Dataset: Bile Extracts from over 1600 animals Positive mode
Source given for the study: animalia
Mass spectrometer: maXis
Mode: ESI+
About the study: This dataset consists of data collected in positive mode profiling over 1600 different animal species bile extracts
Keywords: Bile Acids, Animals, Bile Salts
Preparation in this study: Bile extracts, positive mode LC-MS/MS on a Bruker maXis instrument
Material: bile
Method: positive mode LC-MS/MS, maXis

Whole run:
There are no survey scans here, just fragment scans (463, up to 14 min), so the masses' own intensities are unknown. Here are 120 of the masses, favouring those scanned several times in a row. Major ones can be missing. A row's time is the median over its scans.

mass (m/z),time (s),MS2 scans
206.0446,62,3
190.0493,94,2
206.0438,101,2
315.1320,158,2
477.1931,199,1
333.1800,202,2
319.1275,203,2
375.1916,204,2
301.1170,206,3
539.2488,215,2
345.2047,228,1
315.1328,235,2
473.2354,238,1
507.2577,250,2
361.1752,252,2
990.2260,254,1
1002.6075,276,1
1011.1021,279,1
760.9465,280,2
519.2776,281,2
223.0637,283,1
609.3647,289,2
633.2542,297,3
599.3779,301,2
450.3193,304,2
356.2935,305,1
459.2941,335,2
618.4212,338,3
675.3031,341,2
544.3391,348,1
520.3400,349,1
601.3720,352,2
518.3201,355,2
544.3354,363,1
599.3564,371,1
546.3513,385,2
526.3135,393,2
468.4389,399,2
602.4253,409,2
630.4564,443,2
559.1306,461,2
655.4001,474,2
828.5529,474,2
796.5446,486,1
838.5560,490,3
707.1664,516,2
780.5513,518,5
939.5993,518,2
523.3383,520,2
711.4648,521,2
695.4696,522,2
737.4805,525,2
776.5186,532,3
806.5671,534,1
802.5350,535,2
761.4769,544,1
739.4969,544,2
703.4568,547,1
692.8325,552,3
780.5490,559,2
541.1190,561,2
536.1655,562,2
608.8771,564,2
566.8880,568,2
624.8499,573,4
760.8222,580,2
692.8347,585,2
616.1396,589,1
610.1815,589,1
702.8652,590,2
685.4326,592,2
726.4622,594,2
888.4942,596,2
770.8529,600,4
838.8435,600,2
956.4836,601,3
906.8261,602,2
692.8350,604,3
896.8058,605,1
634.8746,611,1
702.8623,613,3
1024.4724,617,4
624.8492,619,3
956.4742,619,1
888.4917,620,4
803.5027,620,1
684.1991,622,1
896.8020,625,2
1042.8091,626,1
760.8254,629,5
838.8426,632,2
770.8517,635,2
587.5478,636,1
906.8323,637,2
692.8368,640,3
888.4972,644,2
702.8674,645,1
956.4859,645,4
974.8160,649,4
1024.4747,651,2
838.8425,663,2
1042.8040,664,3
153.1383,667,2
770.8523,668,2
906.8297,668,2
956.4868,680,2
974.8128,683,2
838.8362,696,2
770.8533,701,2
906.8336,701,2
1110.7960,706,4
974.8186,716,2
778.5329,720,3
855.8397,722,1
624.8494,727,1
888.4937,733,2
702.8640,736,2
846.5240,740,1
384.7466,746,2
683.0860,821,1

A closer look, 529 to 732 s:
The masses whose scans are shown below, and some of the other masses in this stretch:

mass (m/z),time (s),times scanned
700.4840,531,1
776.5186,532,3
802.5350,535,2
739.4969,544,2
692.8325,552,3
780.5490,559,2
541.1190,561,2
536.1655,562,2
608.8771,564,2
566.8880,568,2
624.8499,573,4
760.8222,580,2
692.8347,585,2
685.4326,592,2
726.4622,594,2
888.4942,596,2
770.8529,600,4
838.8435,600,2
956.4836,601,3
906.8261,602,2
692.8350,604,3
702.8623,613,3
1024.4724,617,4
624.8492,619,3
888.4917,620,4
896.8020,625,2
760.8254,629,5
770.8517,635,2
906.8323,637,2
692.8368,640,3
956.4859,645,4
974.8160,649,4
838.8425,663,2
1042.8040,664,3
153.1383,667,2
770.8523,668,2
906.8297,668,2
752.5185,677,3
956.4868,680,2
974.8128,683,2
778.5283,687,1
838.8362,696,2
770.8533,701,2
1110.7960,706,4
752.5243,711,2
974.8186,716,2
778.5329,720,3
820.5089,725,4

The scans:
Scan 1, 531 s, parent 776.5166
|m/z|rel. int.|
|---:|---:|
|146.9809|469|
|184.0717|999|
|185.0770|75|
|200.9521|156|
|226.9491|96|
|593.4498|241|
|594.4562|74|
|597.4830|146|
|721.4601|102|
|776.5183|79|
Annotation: Likely formula C44H74NO8P ([M+H]+, ion C44H75NO8P+). (p = 0.91). Likely class: Glycerophospholipids. A better scan would help confirm this.
Peaks:
  776.5183: precursor
  184.0717: C5H15NO4P+

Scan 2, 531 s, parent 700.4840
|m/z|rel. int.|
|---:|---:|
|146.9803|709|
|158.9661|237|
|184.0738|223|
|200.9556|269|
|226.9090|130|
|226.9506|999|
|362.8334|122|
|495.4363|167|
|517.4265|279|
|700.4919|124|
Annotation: Tentative composition C36H72NNaO8P+. (p = 0.66). Likely class: Glycerophospholipids.
Peaks:
  700.4919: precursor
  146.9803: C2H5NaO4P+

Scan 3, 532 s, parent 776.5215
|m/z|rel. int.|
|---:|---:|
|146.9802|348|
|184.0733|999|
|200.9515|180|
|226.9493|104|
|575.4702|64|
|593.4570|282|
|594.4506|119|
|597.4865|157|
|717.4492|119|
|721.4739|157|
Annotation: Tentative composition C44H75NO8P+. (p = 0.76).
Peaks:
  721.4739: C41H70O8P+
  717.4492: C41H66O8P+
  184.0733: C5H15NO4P+

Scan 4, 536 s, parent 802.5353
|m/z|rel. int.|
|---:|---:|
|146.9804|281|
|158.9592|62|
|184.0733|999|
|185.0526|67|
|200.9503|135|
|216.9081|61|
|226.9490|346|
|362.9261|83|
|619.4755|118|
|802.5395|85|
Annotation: Tentative composition C46H77NO8P+. (p = 0.76). Likely class: Glycerophospholipids.
Peaks:
  802.5395: precursor
  619.4755: C41H63O4+
  184.0733: C5H15NO4P+

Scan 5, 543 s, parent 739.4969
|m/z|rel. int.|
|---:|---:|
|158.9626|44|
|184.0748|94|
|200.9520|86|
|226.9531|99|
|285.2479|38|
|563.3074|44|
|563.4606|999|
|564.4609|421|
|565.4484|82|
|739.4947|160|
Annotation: Tentative composition C39H72NaO11+. This ion alone may not settle the call. (p = 0.52).
Peaks:
  739.4947: precursor
  563.4606: C33H64NaO5+

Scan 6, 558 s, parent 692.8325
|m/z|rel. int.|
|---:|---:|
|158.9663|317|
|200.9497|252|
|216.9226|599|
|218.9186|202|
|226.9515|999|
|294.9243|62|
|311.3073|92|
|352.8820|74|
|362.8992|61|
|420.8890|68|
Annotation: Likely inorganic or metal-containing ion. (p = 0.80)

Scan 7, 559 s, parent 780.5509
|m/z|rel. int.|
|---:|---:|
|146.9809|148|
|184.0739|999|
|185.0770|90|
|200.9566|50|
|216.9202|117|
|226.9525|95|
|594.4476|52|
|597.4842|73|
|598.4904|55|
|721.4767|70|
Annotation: Likely formula C44H78NO8P ([M+H]+, ion C44H79NO8P+). (p = 0.97). Likely class: Glycerophospholipids.
Peaks:
  721.4767: C41H70O8P+
  598.4904: C35H69NO4P+
  594.4476: C31H65NO7P+

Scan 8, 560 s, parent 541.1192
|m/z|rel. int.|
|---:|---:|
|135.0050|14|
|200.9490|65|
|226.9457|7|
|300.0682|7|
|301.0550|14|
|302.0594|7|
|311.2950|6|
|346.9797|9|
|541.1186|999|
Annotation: Likely siloxane background ion. A better scan would help confirm this. (p = 0.93)

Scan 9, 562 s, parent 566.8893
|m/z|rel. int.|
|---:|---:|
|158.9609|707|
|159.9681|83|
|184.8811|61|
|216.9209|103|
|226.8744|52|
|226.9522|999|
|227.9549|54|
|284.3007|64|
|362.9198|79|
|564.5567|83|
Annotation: Likely salt cluster ion. (p = 0.86)

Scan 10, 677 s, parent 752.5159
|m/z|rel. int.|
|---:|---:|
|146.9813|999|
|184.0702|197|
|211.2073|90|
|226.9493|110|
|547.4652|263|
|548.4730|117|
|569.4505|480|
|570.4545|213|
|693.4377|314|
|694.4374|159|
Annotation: Composition C40H76NNaO8P+; not identified further. (p = 0.99). Likely class: Glycerophospholipids.
Peaks:
  694.4374: C36H66NNaO8P+
  211.2073: C14H27O+
  146.9813: C2H5NaO4P+

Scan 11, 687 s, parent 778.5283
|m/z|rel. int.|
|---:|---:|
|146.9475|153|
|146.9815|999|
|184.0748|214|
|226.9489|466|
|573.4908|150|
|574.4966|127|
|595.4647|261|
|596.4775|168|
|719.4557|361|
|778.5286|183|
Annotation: Likely formula C42H78NO8P ([M+Na]+, ion C42H78NNaO8P+). (p = 0.71). Likely class: Glycerophospholipids. A better scan would help confirm this.
Peaks:
  778.5286: precursor
  719.4557: C39H69NaO8P+
  573.4908: C37H65O4+
  146.9815: C2H5NaO4P+
  146.9475: C3O5P+

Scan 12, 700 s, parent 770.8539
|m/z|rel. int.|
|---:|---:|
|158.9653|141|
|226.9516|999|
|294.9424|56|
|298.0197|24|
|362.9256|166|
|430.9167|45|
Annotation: Likely salt cluster ion. (p = 0.90)

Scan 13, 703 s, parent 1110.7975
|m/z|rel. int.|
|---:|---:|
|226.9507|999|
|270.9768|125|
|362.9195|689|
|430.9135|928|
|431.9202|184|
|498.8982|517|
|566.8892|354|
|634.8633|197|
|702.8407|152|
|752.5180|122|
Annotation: Probably not a sample metabolite as such: salt cluster ion, C16H12O28F6Na15+. A better scan would help confirm this. (p = 0.88)

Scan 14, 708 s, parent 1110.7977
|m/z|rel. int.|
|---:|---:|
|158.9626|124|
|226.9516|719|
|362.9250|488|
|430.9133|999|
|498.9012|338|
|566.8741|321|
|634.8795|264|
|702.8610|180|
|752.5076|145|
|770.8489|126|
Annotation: Probably not a sample metabolite as such: salt cluster ion, C16H12O28F6Na15+. (p = 0.90)

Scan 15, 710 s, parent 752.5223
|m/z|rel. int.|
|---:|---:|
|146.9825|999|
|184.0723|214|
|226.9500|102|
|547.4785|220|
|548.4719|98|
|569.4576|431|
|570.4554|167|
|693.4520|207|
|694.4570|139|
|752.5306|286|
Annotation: Likely the lipid PC 34:5 (C42H74NO8P, [M+H]+). A better scan would help confirm this. (p = 0.77).
Peaks:
  693.4520: C39H66O8P+
  184.0723: C5H15NO4P+
  146.9825: C4H4O4P+

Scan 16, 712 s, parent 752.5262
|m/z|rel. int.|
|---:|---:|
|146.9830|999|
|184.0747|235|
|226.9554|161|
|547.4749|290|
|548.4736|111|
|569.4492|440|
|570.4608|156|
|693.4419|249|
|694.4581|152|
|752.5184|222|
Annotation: Likely the lipid PC 34:5 (C42H74NO8P, [M+H]+). A better scan would help confirm this. (p = 0.76).
Peaks:
  752.5184: precursor
  693.4419: C39H66O8P+
  547.4749: C35H63O4+
  146.9830: C4H4O4P+

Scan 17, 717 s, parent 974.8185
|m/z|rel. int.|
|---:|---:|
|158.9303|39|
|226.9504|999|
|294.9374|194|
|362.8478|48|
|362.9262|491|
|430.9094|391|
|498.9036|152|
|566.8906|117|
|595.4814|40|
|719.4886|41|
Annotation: Likely salt cluster ion. (p = 0.65)

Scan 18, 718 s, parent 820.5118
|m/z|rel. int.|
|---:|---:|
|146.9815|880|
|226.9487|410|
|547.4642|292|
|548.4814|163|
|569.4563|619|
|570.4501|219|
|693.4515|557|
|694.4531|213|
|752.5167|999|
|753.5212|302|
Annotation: Tentative composition C42H81KNNaO8P+. This ion alone may not settle the call. (p = 0.66).
Peaks:
  146.9815: C2H5NaO4P+

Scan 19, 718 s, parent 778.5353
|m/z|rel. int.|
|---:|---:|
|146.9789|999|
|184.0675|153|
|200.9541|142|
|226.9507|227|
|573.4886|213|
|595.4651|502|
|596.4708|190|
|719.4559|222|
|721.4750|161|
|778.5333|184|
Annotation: Tentative composition C44H77NO8P+.

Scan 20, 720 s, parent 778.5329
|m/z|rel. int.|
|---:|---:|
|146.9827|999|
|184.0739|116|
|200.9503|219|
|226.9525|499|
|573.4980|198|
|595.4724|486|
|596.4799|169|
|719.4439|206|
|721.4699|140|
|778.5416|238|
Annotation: Tentatively the lipid PC 34:3 (C42H78NO8P, [M+Na]+). (p = 0.59).
Peaks:
  778.5416: precursor
  721.4699: C39H71NaO8P+

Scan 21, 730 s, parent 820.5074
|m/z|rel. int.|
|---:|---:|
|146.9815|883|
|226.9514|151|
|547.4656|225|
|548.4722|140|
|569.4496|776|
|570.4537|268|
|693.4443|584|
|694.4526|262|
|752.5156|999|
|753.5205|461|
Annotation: Tentative composition C43H76NNaO10P+. This ion alone may not settle the call. (p = 0.55).
Peaks:
  146.9815: C2H5NaO4P+

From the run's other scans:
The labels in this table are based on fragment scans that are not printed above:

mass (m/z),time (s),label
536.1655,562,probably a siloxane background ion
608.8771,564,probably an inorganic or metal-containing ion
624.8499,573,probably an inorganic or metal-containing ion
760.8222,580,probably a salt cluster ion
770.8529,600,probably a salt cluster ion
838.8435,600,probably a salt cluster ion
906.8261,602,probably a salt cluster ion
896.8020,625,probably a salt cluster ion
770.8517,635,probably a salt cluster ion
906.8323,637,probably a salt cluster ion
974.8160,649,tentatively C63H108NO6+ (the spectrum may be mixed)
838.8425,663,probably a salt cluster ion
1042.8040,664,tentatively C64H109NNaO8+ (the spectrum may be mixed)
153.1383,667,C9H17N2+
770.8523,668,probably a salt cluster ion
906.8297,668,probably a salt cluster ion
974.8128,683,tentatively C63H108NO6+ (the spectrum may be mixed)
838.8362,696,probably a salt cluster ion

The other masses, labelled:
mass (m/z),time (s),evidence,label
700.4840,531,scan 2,tentatively C36H72NNaO8P+
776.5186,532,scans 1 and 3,probably C44H74NO8P [M+H]+
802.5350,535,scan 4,tentatively C46H77NO8P+
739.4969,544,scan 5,tentatively C39H72NaO11+
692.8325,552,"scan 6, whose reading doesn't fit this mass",no label
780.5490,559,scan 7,probably C44H78NO8P [M+H]+
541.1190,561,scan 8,probably a siloxane background ion
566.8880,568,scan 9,probably a salt cluster ion
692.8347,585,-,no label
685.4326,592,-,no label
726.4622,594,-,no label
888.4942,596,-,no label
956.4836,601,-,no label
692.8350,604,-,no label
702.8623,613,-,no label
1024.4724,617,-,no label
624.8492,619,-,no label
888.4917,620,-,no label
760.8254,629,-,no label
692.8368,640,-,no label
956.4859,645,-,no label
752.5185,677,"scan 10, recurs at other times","C40H76NNaO8P+ (perhaps background, or a peak's tail)"
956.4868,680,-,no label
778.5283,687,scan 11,probably C42H78NO8P [M+Na]+
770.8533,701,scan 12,probably a salt cluster ion
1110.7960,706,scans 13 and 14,probably a salt cluster ion
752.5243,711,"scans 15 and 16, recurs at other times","likely PC 34:5, C42H74NO8P [M+H]+ (perhaps background, or a peak's tail)"
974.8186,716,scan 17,probably a salt cluster ion
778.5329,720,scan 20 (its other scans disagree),"tentatively PC 34:3, C42H78NO8P [M+Na]+"
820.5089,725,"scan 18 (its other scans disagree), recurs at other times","tentatively C42H81KNNaO8P+ (perhaps background, or a peak's tail)"